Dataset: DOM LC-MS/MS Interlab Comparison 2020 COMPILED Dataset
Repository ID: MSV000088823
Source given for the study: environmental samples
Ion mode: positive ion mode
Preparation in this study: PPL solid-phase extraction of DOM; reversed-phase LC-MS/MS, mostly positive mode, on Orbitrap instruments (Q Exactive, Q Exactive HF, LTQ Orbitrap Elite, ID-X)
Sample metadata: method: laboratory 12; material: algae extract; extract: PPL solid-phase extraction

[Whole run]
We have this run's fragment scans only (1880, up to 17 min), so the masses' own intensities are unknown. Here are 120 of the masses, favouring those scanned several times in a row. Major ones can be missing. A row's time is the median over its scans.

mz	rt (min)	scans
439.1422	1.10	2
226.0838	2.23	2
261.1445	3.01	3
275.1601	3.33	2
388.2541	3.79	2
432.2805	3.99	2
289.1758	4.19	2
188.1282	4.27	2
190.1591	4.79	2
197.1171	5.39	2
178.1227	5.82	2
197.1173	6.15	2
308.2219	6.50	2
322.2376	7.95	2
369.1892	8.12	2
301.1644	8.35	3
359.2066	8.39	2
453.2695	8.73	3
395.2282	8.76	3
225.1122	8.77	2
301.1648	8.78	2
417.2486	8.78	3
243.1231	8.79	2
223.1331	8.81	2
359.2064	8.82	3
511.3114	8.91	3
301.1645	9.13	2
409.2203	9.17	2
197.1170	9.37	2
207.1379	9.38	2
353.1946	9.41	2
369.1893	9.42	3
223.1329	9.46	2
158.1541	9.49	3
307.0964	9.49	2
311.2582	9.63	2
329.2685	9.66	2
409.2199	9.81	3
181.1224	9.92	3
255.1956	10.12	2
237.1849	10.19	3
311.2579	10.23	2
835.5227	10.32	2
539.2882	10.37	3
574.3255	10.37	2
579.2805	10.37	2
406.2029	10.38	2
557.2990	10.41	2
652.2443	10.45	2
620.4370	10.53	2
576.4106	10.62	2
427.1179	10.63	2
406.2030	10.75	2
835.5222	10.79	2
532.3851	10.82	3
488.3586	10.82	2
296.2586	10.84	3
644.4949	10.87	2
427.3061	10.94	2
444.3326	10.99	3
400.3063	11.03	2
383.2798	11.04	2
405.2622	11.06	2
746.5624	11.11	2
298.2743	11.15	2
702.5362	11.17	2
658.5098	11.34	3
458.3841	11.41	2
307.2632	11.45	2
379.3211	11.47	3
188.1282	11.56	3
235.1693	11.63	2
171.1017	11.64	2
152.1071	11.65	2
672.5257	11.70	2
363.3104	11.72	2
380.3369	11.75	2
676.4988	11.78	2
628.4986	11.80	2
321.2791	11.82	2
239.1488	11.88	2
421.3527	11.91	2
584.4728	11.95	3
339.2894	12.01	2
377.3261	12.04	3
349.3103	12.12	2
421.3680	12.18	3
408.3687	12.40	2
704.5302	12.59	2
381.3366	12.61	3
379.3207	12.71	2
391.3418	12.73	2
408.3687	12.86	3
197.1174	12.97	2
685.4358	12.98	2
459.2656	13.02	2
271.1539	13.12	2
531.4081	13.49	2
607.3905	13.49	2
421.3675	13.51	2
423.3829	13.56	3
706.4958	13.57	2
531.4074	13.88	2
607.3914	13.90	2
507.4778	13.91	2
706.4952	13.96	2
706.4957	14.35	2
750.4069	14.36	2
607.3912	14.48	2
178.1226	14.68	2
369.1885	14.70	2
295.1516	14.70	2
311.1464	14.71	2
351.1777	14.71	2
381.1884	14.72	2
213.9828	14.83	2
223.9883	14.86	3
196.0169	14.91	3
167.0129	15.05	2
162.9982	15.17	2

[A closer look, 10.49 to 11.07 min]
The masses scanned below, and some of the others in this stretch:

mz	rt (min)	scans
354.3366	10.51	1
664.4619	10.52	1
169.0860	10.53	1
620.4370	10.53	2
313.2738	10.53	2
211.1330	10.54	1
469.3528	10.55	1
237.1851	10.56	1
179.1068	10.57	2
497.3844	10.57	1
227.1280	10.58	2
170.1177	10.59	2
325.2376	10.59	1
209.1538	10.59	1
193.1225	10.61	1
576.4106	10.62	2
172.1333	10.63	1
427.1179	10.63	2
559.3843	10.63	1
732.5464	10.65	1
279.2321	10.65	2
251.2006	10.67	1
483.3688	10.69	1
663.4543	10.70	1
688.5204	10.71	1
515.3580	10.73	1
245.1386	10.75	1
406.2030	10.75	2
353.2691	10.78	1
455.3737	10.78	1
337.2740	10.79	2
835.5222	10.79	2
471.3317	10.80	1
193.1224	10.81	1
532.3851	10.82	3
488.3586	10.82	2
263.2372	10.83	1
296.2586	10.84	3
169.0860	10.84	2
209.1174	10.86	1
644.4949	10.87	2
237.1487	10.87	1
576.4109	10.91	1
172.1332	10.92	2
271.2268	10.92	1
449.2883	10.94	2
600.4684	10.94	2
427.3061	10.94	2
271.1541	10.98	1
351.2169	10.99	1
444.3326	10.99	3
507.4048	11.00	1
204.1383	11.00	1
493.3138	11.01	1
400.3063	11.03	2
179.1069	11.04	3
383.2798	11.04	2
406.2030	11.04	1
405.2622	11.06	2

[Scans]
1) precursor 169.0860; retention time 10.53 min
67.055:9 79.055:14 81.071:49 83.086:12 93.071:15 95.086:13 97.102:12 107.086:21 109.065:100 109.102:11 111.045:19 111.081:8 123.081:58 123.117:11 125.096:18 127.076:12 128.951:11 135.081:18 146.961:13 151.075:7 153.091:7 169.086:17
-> The ion is C9H13O3+.
Peaks:
- m/z 67.055 C5H7+ (C4H6O3 lost)
- m/z 79.055 C6H7+ (C3H6O3 lost)
- m/z 81.071 C6H9+ (C3H4O3 lost)
- m/z 83.086 C6H11+ (C3H2O3 lost)
- m/z 93.071 C7H9+ (C2H4O3 lost)
- m/z 95.086 C7H11+ (C2H2O3 lost)
- m/z 97.102 C7H13+ (C2O3 lost)
- m/z 107.086 C8H11+ (CH2O3 lost)
- m/z 109.065 C7H9O+ (C2H4O2 lost)
- m/z 111.045 C6H7O2+ (C3H6O lost)
- m/z 111.081 C7H11O+ (C2H2O2 lost)
- m/z 127.076 C7H11O2+ (C2H2O lost)
- m/z 151.075 C9H11O2+ (H2O lost)
- m/z 169.086 C9H13O3+ (precursor)

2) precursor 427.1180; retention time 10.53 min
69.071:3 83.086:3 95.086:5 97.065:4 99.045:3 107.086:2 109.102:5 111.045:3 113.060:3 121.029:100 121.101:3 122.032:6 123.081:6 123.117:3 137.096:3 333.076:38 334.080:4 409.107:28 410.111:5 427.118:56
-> Ion C26H19O6+, likely [M+H]+ of C26H18O6; structure open.
Peaks:
- m/z 97.065 C6H9O+
- m/z 121.029 C7H5O2+
- m/z 333.076 C20H13O5+ (C6H6O lost)
- m/z 409.107 C26H17O5+ (H2O lost)
- m/z 427.118 C26H19O6+ (precursor)

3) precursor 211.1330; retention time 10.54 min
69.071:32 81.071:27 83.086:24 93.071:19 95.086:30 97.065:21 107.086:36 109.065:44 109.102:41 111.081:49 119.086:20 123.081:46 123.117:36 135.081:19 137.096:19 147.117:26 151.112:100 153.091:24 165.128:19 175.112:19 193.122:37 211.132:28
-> The ion is C12H19O3+.
Peaks:
- m/z 69.071 C5H9+ (C7H10O3 lost)
- m/z 81.071 C6H9+ (C6H10O3 lost)
- m/z 83.086 C6H11+ (C6H8O3 lost)
- m/z 93.071 C7H9+ (C5H10O3 lost)
- m/z 95.086 C7H11+ (C5H8O3 lost)
- m/z 97.065 C6H9O+ (C6H10O2 lost)
- m/z 107.086 C8H11+ (C4H8O3 lost)
- m/z 109.065 C7H9O+ (C5H10O2 lost)
- m/z 109.102 C8H13+ (C4H6O3 lost)
- m/z 111.081 C7H11O+ (C5H8O2 lost)
- m/z 119.086 C9H11+ (C3H8O3 lost)
- m/z 135.081 C9H11O+ (C3H8O2 lost)
- m/z 147.117 C11H15+ (CH2O2 + H2O lost)
- m/z 151.112 C10H15O+ (C2H4O2 lost)
- m/z 153.091 C9H13O2+ (C3H6O lost)
- m/z 165.128 C11H17O+ (CH2O2 lost)
- m/z 175.112 C12H15O+ (2 H2O lost)
- m/z 193.122 C12H17O2+ (H2O lost)
- m/z 211.132 C12H19O3+ (precursor)
Structure candidates for C12H18O3 [M+H]+, most likely first:
- Jasmonic acid, CCC=CCC1C(=O)CCC1CC(=O)O 0.12
- none of these 0.88

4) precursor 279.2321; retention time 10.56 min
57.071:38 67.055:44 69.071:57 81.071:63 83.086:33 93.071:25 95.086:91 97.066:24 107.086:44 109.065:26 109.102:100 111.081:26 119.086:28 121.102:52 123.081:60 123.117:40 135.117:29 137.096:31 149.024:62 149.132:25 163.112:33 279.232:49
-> The ion is C18H31O2+. Likely class: Fatty Acyls.
Peaks:
- m/z 57.071 C4H9+
- m/z 67.055 C5H7+
- m/z 69.071 C5H9+
- m/z 81.071 C6H9+ (C12H22O2 lost)
- m/z 83.086 C6H11+ (C12H20O2 lost)
- m/z 93.071 C7H9+ (C11H22O2 lost)
- m/z 95.086 C7H11+ (C11H20O2 lost)
- m/z 97.066 C6H9O+ (C12H22O lost)
- m/z 107.086 C8H11+ (C10H20O2 lost)
- m/z 109.065 C7H9O+ (C11H22O lost)
- m/z 109.102 C8H13+ (C10H18O2 lost)
- m/z 111.081 C7H11O+ (C11H20O lost)
- m/z 119.086 C9H11+ (C9H20O2 lost)
- m/z 149.132 C11H17+ (C7H14O2 lost)
- m/z 163.112 C11H15O+ (C7H16O lost)
- m/z 279.232 C18H31O2+ (precursor)

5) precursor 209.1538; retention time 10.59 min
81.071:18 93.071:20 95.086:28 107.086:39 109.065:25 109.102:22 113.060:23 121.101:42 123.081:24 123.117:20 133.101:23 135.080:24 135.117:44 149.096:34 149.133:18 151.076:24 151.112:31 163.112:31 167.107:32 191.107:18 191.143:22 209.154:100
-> The ion is C13H21O2+.
Peaks:
- m/z 81.071 C6H9+ (C7H12O2 lost)
- m/z 93.071 C7H9+ (C6H12O2 lost)
- m/z 95.086 C7H11+ (C6H10O2 lost)
- m/z 107.086 C8H11+ (C5H10O2 lost)
- m/z 109.065 C7H9O+ (C6H12O lost)
- m/z 109.102 C8H13+ (C5H8O2 lost)
- m/z 113.060 C6H9O2+ (C7H12 lost)
- m/z 135.080 C9H11O+ (C4H10O lost)
- m/z 149.096 C10H13O+ (C3H8O lost)
- m/z 149.133 C11H17+ (C2H4O2 lost)
- m/z 151.076 C9H11O2+ (C4H10 lost)
- m/z 151.112 C10H15O+ (C3H6O lost)
- m/z 163.112 C11H15O+ (C2H6O lost)
- m/z 167.107 C10H15O2+ (C3H6 lost)
- m/z 191.143 C13H19O+ (H2O lost)
- m/z 209.154 C13H21O2+ (precursor)

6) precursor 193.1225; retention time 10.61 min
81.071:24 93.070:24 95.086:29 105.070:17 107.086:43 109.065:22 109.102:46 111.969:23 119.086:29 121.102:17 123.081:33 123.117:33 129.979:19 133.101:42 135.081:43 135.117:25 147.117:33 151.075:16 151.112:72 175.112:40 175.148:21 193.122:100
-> The ion is C12H17O2+.
Peaks:
- m/z 81.071 C6H9+ (C6H8O2 lost)
- m/z 93.070 C7H9+ (C5H8O2 lost)
- m/z 95.086 C7H11+ (C5H6O2 lost)
- m/z 105.070 C8H9+ (C4H8O2 lost)
- m/z 107.086 C8H11+ (C4H6O2 lost)
- m/z 109.065 C7H9O+ (C5H8O lost)
- m/z 109.102 C8H13+ (C4H4O2 lost)
- m/z 119.086 C9H11+ (C3H6O2 lost)
- m/z 135.081 C9H11O+ (C3H6O lost)
- m/z 147.117 C11H15+ (CH2O2 lost)
- m/z 151.075 C9H11O2+ (C3H6 lost)
- m/z 151.112 C10H15O+ (C2H2O lost)
- m/z 175.112 C12H15O+ (H2O lost)
- m/z 193.122 C12H17O2+ (precursor)

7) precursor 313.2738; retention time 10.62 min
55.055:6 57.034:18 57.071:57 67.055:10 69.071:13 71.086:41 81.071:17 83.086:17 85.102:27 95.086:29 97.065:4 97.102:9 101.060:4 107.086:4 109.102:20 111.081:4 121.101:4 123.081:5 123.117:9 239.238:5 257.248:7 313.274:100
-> The ion is C19H37O3+. Likely class: Glycerolipids.
Peaks:
- m/z 55.055 C4H7+
- m/z 57.034 C3H5O+
- m/z 57.071 C4H9+
- m/z 67.055 C5H7+
- m/z 69.071 C5H9+
- m/z 71.086 C5H11+
- m/z 81.071 C6H9+
- m/z 83.086 C6H11+
- m/z 85.102 C6H13+
- m/z 95.086 C7H11+
- m/z 97.065 C6H9O+
- m/z 97.102 C7H13+
- m/z 101.060 C5H9O2+
- m/z 107.086 C8H11+
- m/z 109.102 C8H13+
- m/z 111.081 C7H11O+
- m/z 239.238 C16H31O+ (C3H6O2 lost)
- m/z 257.248 C16H33O2+ (C3H4O lost)
- m/z 313.274 C19H37O3+ (precursor)

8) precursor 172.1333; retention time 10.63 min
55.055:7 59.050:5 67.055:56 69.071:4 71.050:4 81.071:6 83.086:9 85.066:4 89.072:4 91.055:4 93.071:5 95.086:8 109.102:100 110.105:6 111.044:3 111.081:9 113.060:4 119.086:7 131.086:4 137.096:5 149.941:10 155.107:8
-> The ion is C9H18NO2+.
Peaks:
- m/z 55.055 C4H7+ (C5H11NO2 lost)
- m/z 59.050 C3H7O+ (C6H11NO lost)
- m/z 67.055 C5H7+ (C4H11NO2 lost)
- m/z 69.071 C5H9+ (C4H9NO2 lost)
- m/z 81.071 C6H9+ (C3H9NO2 lost)
- m/z 83.086 C6H11+ (C3H7NO2 lost)
- m/z 93.071 C7H9+
- m/z 95.086 C7H11+ (C2H7NO2 lost)
- m/z 109.102 C8H13+ (CH5NO2 lost)
- m/z 111.081 C7H11O+ (C2H7NO lost)
- m/z 113.060 C6H9O2+ (C3H9N lost)
- m/z 119.086 C9H11+ (2 H2O + NH3 lost)
- m/z 155.107 C9H15O2+ (NH3 lost)

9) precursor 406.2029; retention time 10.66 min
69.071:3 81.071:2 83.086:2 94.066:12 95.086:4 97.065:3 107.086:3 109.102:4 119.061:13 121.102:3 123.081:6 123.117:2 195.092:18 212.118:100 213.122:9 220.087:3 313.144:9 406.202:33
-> The ion is C26H24N5+.
Peaks:
- m/z 94.066 C6H8N+
- m/z 109.102 C8H13+
- m/z 119.061 C7H7N2+
- m/z 195.092 C13H11N2+
- m/z 212.118 C13H14N3+ (C13H10N2 lost)
- m/z 313.144 C20H17N4+ (C6H7N lost)
- m/z 406.202 C26H24N5+ (precursor)

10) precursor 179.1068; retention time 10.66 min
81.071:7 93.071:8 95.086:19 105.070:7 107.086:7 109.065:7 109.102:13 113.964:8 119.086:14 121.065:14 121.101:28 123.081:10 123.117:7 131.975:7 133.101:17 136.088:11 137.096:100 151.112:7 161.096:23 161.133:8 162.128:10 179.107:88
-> The ion is C11H15O2+. Likely class: Organooxygen compounds.
Peaks:
- m/z 81.071 C6H9+ (C5H6O2 lost)
- m/z 93.071 C7H9+ (C4H6O2 lost)
- m/z 95.086 C7H11+ (C4H4O2 lost)
- m/z 105.070 C8H9+ (C3H6O2 lost)
- m/z 107.086 C8H11+ (C3H4O2 lost)
- m/z 109.065 C7H9O+ (C4H6O lost)
- m/z 109.102 C8H13+ (C3H2O2 lost)
- m/z 119.086 C9H11+ (C2H4O2 lost)
- m/z 121.065 C8H9O+ (C3H6O lost)
- m/z 136.088 C9H12O+•
- m/z 151.112 C10H15O+ (CO lost)
- m/z 161.096 C11H13O+ (H2O lost)
- m/z 179.107 C11H15O2+ (precursor)

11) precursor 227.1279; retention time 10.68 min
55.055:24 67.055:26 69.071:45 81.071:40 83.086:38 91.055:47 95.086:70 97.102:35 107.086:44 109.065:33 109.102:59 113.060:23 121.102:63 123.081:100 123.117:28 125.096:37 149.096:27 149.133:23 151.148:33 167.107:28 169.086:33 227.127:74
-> The ion is C12H19O4+. May be an in-source fragment.
Peaks:
- m/z 55.055 C4H7+ (C8H12O4 lost)
- m/z 67.055 C5H7+ (C7H12O4 lost)
- m/z 69.071 C5H9+ (C7H10O4 lost)
- m/z 81.071 C6H9+ (C6H10O4 lost)
- m/z 83.086 C6H11+ (C6H8O4 lost)
- m/z 91.055 C7H7+ (C5H12O4 lost)
- m/z 95.086 C7H11+ (C5H8O4 lost)
- m/z 97.102 C7H13+ (C5H6O4 lost)
- m/z 107.086 C8H11+ (C4H8O4 lost)
- m/z 109.065 C7H9O+ (C5H10O3 lost)
- m/z 109.102 C8H13+ (C4H6O4 lost)
- m/z 113.060 C6H9O2+ (C6H10O2 lost)
- m/z 149.096 C10H13O+ (C2H6O3 lost)
- m/z 149.133 C11H17+ (CH2O4 lost)
- m/z 167.107 C10H15O2+ (C2H4O2 lost)
- m/z 169.086 C9H13O3+ (C3H6O lost)
- m/z 227.127 C12H19O4+ (precursor)

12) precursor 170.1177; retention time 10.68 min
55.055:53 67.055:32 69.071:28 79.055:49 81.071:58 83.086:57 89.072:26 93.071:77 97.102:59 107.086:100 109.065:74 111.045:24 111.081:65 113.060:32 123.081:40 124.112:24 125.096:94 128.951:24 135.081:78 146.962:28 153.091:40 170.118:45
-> The ion is C9H16NO2+.
Peaks:
- m/z 55.055 C4H7+ (C5H9NO2 lost)
- m/z 67.055 C5H7+ (C4H9NO2 lost)
- m/z 69.071 C5H9+ (C4H7NO2 lost)
- m/z 79.055 C6H7+ (C3H9NO2 lost)
- m/z 81.071 C6H9+ (C3H7NO2 lost)
- m/z 83.086 C6H11+ (C3H5NO2 lost)
- m/z 93.071 C7H9+ (C2H7NO2 lost)
- m/z 97.102 C7H13+ (C2H3NO2 lost)
- m/z 107.086 C8H11+ (CH5NO2 lost)
- m/z 109.065 C7H9O+ (C2H7NO lost)
- m/z 111.045 C6H7O2+ (C3H9N lost)
- m/z 111.081 C7H11O+ (C2H5NO lost)
- m/z 113.060 C6H9O2+ (C3H7N lost)
- m/z 124.112 C8H14N+ (CH2O2 lost)
- m/z 135.081 C9H11O+ (H2O + NH3 lost)
- m/z 153.091 C9H13O2+ (NH3 lost)
- m/z 170.118 C9H16NO2+ (precursor)

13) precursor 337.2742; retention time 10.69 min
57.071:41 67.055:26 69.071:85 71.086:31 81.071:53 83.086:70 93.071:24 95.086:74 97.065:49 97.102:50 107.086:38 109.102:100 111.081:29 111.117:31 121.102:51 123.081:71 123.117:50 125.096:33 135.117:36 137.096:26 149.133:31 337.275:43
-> The ion is C21H37O3+.
Peaks:
- m/z 57.071 C4H9+
- m/z 67.055 C5H7+
- m/z 69.071 C5H9+
- m/z 71.086 C5H11+
- m/z 81.071 C6H9+
- m/z 83.086 C6H11+
- m/z 93.071 C7H9+
- m/z 95.086 C7H11+
- m/z 97.065 C6H9O+
- m/z 97.102 C7H13+
- m/z 107.086 C8H11+
- m/z 109.102 C8H13+
- m/z 111.081 C7H11O+
- m/z 111.117 C8H15+
- m/z 149.133 C11H17+ (C10H20O3 lost)
- m/z 337.275 C21H37O3+ (precursor)

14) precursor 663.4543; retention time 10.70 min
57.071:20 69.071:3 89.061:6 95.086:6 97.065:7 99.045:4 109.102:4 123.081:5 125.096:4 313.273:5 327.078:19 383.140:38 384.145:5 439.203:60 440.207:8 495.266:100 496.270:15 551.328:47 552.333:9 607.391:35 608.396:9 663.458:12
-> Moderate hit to Tris(2,4-di-tert-butylphenyl)phosphate, CC(C)(C)c1ccc(OP(=O)(Oc2ccc(C(C)(C)C)cc2C(C)(C)C)Oc2ccc(C(C)(C)C)cc2C(C)(C)C)c(C(C)(C)C)c1; C42H63O4P as [M+H]+. The formula is firmer than the structure. Compound class: Organic phosphoric acids and derivatives.
Peaks:
- m/z 327.078 C18H16O4P+
- m/z 383.140 C22H24O4P+
- m/z 439.203 C26H32O4P+
- m/z 495.266 C30H40O4P+ (C12H24 lost)
- m/z 551.328 C34H48O4P+ (C8H16 lost)
- m/z 607.391 C38H56O4P+ (C4H8 lost)
- m/z 663.458 C42H64O4P+ (precursor)

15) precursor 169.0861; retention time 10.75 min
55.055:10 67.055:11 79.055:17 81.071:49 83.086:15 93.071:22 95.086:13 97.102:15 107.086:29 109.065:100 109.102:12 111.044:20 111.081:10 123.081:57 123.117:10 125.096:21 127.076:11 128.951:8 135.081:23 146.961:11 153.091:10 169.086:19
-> The ion is C9H13O3+.
Peaks:
- m/z 55.055 C4H7+ (C5H6O3 lost)
- m/z 67.055 C5H7+ (C4H6O3 lost)
- m/z 79.055 C6H7+ (C3H6O3 lost)
- m/z 81.071 C6H9+ (C3H4O3 lost)
- m/z 83.086 C6H11+ (C3H2O3 lost)
- m/z 93.071 C7H9+ (C2H4O3 lost)
- m/z 95.086 C7H11+ (C2H2O3 lost)
- m/z 97.102 C7H13+ (C2O3 lost)
- m/z 107.086 C8H11+ (CH2O3 lost)
- m/z 109.065 C7H9O+ (C2H4O2 lost)
- m/z 111.044 C6H7O2+ (C3H6O lost)
- m/z 111.081 C7H11O+ (C2H2O2 lost)
- m/z 127.076 C7H11O2+ (C2H2O lost)
- m/z 169.086 C9H13O3+ (precursor)

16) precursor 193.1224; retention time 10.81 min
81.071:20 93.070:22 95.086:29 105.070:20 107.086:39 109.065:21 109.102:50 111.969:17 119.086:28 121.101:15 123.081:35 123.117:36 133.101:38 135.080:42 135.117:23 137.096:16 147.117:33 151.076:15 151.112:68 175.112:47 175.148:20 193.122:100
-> The ion is C12H17O2+.
Peaks:
- m/z 81.071 C6H9+ (C6H8O2 lost)
- m/z 93.070 C7H9+ (C5H8O2 lost)
- m/z 95.086 C7H11+ (C5H6O2 lost)
- m/z 105.070 C8H9+ (C4H8O2 lost)
- m/z 107.086 C8H11+ (C4H6O2 lost)
- m/z 109.065 C7H9O+ (C5H8O lost)
- m/z 109.102 C8H13+ (C4H4O2 lost)
- m/z 119.086 C9H11+ (C3H6O2 lost)
- m/z 135.080 C9H11O+ (C3H6O lost)
- m/z 147.117 C11H15+ (CH2O2 lost)
- m/z 151.076 C9H11O2+ (C3H6 lost)
- m/z 151.112 C10H15O+ (C2H2O lost)
- m/z 175.112 C12H15O+ (H2O lost)
- m/z 193.122 C12H17O2+ (precursor)

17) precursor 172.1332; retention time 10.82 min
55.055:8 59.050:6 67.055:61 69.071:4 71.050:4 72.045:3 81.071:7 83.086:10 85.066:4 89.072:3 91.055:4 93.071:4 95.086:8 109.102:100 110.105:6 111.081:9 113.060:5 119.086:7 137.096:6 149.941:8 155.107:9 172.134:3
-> The ion is C9H18NO2+.
Peaks:
- m/z 55.055 C4H7+ (C5H11NO2 lost)
- m/z 59.050 C3H7O+ (C6H11NO lost)
- m/z 67.055 C5H7+ (C4H11NO2 lost)
- m/z 69.071 C5H9+ (C4H9NO2 lost)
- m/z 81.071 C6H9+ (C3H9NO2 lost)
- m/z 83.086 C6H11+ (C3H7NO2 lost)
- m/z 93.071 C7H9+
- m/z 95.086 C7H11+ (C2H7NO2 lost)
- m/z 109.102 C8H13+ (CH5NO2 lost)
- m/z 111.081 C7H11O+ (C2H7NO lost)
- m/z 113.060 C6H9O2+ (C3H9N lost)
- m/z 119.086 C9H11+ (2 H2O + NH3 lost)
- m/z 155.107 C9H15O2+ (NH3 lost)
- m/z 172.134 C9H18NO2+ (precursor)

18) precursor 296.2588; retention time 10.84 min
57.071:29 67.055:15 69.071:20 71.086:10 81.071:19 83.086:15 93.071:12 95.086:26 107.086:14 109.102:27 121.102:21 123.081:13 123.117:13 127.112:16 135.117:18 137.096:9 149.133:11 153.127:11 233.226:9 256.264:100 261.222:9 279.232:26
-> The ion is C18H34NO2+.
Peaks:
- m/z 57.071 C4H9+
- m/z 67.055 C5H7+
- m/z 69.071 C5H9+
- m/z 71.086 C5H11+
- m/z 81.071 C6H9+
- m/z 83.086 C6H11+
- m/z 93.071 C7H9+
- m/z 95.086 C7H11+
- m/z 107.086 C8H11+ (C10H23NO2 lost)
- m/z 109.102 C8H13+ (C10H21NO2 lost)
- m/z 127.112 C8H15O+ (C10H19NO lost)
- m/z 149.133 C11H17+ (C7H17NO2 lost)
- m/z 153.127 C10H17O+ (C8H17NO lost)
- m/z 233.226 C17H29+ (CH5NO2 lost)
- m/z 261.222 C18H29O+ (H2O + NH3 lost)
- m/z 279.232 C18H31O2+ (NH3 lost)

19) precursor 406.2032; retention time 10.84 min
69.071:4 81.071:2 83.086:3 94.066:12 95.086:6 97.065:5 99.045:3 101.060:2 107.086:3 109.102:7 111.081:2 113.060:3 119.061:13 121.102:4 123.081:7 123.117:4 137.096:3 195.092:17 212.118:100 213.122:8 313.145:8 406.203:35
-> The ion is C26H24N5+. Likely class: Benzene and substituted derivatives.
Peaks:
- m/z 94.066 C6H8N+
- m/z 95.086 C7H11+
- m/z 109.102 C8H13+
- m/z 119.061 C7H7N2+
- m/z 195.092 C13H11N2+
- m/z 212.118 C13H14N3+ (C13H10N2 lost)
- m/z 313.145 C20H17N4+ (C6H7N lost)
- m/z 406.203 C26H24N5+ (precursor)

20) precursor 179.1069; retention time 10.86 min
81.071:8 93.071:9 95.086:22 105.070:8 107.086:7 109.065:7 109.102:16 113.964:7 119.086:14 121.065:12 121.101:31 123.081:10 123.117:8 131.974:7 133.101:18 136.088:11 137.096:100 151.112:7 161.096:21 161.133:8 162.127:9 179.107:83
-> The ion is C11H15O2+.
Peaks:
- m/z 81.071 C6H9+ (C5H6O2 lost)
- m/z 93.071 C7H9+ (C4H6O2 lost)
- m/z 95.086 C7H11+ (C4H4O2 lost)
- m/z 105.070 C8H9+ (C3H6O2 lost)
- m/z 107.086 C8H11+ (C3H4O2 lost)
- m/z 109.065 C7H9O+ (C4H6O lost)
- m/z 109.102 C8H13+ (C3H2O2 lost)
- m/z 119.086 C9H11+ (C2H4O2 lost)
- m/z 121.065 C8H9O+ (C3H6O lost)
- m/z 136.088 C9H12O+•
- m/z 151.112 C10H15O+ (CO lost)
- m/z 161.096 C11H13O+ (H2O lost)
- m/z 179.107 C11H15O2+ (precursor)

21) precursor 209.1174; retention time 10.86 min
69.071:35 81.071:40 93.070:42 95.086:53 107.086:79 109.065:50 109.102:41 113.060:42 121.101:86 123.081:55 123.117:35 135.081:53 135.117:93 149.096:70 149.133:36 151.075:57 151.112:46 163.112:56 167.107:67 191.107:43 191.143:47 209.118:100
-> The ion is C12H17O3+.
Peaks:
- m/z 69.071 C5H9+ (C7H8O3 lost)
- m/z 81.071 C6H9+ (C6H8O3 lost)
- m/z 93.070 C7H9+ (C5H8O3 lost)
- m/z 95.086 C7H11+ (C5H6O3 lost)
- m/z 107.086 C8H11+ (C4H6O3 lost)
- m/z 109.065 C7H9O+ (C5H8O2 lost)
- m/z 109.102 C8H13+ (C4H4O3 lost)
- m/z 113.060 C6H9O2+ (C6H8O lost)
- m/z 135.081 C9H11O+ (C3H6O2 lost)
- m/z 149.096 C10H13O+ (C2H4O2 lost)
- m/z 151.075 C9H11O2+ (C3H6O lost)
- m/z 151.112 C10H15O+ (C2H2O2 lost)
- m/z 163.112 C11H15O+ (CH2O2 lost)
- m/z 167.107 C10H15O2+ (C2H2O lost)
- m/z 191.107 C12H15O2+ (H2O lost)
- m/z 209.118 C12H17O3+ (precursor)

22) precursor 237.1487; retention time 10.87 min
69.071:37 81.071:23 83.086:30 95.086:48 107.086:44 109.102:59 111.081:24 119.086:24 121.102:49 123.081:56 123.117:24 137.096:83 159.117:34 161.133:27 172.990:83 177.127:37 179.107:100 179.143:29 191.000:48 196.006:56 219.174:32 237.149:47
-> Ion C14H21O3+, likely [M+H]+ of C14H20O3; structure open.
Peaks:
- m/z 69.071 C5H9+ (C9H12O3 lost)
- m/z 81.071 C6H9+ (C8H12O3 lost)
- m/z 83.086 C6H11+ (C8H10O3 lost)
- m/z 95.086 C7H11+ (C7H10O3 lost)
- m/z 107.086 C8H11+ (C6H10O3 lost)
- m/z 109.102 C8H13+ (C6H8O3 lost)
- m/z 111.081 C7H11O+ (C7H10O2 lost)
- m/z 119.086 C9H11+ (C5H10O3 lost)
- m/z 159.117 C12H15+ (C2H6O3 lost)
- m/z 161.133 C12H17+ (C2H4O3 lost)
- m/z 177.127 C12H17O+ (C2H4O2 lost)
- m/z 179.107 C11H15O2+ (C3H6O lost)
- m/z 179.143 C12H19O+ (C2H2O2 lost)
- m/z 237.149 C14H21O3+ (precursor)

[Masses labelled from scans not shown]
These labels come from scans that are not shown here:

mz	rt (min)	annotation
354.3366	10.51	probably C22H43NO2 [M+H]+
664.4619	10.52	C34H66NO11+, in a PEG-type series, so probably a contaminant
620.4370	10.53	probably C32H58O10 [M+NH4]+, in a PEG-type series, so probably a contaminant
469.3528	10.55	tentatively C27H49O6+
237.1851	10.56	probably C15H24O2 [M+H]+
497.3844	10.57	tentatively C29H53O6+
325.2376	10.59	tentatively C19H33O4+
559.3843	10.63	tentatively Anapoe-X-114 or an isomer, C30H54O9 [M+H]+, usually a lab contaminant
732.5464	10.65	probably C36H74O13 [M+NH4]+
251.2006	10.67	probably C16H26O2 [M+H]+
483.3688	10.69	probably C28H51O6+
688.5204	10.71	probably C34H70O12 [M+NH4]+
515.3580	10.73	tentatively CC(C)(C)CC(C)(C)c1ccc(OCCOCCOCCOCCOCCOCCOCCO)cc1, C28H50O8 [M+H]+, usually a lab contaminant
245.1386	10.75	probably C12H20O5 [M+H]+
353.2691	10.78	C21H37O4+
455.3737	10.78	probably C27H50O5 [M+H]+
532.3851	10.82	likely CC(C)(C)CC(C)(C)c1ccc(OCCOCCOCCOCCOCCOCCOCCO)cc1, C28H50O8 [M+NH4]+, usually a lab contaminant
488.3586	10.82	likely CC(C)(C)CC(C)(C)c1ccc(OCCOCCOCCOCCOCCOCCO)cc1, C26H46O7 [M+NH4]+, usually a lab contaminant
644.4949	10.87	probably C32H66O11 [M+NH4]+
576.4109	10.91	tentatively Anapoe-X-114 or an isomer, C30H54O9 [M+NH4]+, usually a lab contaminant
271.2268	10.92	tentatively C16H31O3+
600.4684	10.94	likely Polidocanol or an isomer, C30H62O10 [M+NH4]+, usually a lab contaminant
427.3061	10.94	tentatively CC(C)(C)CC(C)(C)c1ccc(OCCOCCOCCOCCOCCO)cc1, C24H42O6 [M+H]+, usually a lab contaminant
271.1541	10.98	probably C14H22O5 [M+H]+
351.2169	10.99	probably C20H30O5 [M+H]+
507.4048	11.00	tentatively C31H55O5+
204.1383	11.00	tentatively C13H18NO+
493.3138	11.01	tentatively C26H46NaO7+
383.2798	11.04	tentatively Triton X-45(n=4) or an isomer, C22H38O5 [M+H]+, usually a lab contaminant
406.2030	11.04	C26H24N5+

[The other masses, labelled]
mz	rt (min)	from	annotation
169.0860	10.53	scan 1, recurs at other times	C9H13O3+ (perhaps background, or a peak's tail)
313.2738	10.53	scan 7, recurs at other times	C19H37O3+ (perhaps background, or a peak's tail)
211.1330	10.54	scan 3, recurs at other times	C12H19O3+ (perhaps background, or a peak's tail)
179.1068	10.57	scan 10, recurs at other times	C11H15O2+ (perhaps background, or a peak's tail)
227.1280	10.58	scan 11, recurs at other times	C12H19O4+ (perhaps background, or a peak's tail)
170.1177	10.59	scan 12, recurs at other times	C9H16NO2+ (perhaps background, or a peak's tail)
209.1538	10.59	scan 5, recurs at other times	C13H21O2+ (perhaps background, or a peak's tail)
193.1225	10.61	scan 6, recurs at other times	C12H17O2+ (perhaps background, or a peak's tail)
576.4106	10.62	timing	probably [M+NH4]+ of the molecule that gives 559.3843 (tentatively Anapoe-X-114 or an isomer), usually a lab contaminant
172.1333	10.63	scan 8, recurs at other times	C9H18NO2+ (perhaps background, or a peak's tail)
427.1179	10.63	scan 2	probably C26H18O6 [M+H]+
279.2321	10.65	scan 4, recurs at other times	C18H31O2+ (perhaps background, or a peak's tail)
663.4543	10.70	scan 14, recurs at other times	tentatively Tris(2,4-di-tert-butylphenyl)phosphate or an isomer, C42H63O4P [M+H]+, usually a lab contaminant (perhaps background, or a peak's tail)
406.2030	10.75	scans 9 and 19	C26H24N5+
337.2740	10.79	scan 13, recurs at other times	C21H37O3+ (perhaps background, or a peak's tail)
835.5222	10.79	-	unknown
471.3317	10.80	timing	probably [M+H]+ of the molecule that gives 488.3586 (C26H46O7), usually a lab contaminant
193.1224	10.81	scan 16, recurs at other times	C12H17O2+ (perhaps background, or a peak's tail)
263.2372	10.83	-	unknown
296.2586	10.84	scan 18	C18H34NO2+
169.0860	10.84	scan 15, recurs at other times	C9H13O3+ (perhaps background, or a peak's tail)
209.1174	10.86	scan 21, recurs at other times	C12H17O3+ (perhaps background, or a peak's tail)
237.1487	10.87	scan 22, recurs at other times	probably C14H20O3 [M+H]+ (perhaps background, or a peak's tail)
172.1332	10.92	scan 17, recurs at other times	C9H18NO2+ (perhaps background, or a peak's tail)
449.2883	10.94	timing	probably [M+Na]+ of the molecule that gives 427.3061 (tentatively CC(C)(C)CC(C)(C)c1ccc(OCCOCCOCCOCCOCCO)cc1), usually a lab contaminant
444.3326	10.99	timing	probably [M+NH4]+ of the molecule that gives 427.3061 (tentatively CC(C)(C)CC(C)(C)c1ccc(OCCOCCOCCOCCOCCO)cc1), usually a lab contaminant
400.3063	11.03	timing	probably [M+NH4]+ of the molecule that gives 383.2798 (tentatively Triton X-45(n=4) or an isomer), usually a lab contaminant
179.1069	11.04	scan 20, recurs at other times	C11H15O2+ (perhaps background, or a peak's tail)
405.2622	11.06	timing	probably [M+Na]+ of the molecule that gives 383.2798 (tentatively Triton X-45(n=4) or an isomer), usually a lab contaminant

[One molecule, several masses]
- At 10.63 min, 2 masses probably come from one molecule, tentatively Anapoe-X-114 or an isomer (C30H54O9), usually a lab contaminant: 559.3843 [M+H]+ and 576.4106 [M+NH4]+.
- At 10.82 min, 2 masses probably come from one molecule, likely CC(C)(C)CC(C)(C)c1ccc(OCCOCCOCCOCCOCCOCCO)cc1 (C26H46O7), usually a lab contaminant: 488.3586 [M+NH4]+ and 471.3317 [M+H]+.
- At 10.94 min, 3 masses probably come from one molecule, tentatively CC(C)(C)CC(C)(C)c1ccc(OCCOCCOCCOCCOCCO)cc1 (C24H42O6), usually a lab contaminant: 427.3061 [M+H]+, 449.2883 [M+Na]+ and 444.3326 [M+NH4]+.
- At 11.04 min, 3 masses probably come from one molecule, tentatively Triton X-45(n=4) or an isomer (C22H38O5), usually a lab contaminant: 383.2798 [M+H]+, 405.2622 [M+Na]+ and 400.3063 [M+NH4]+.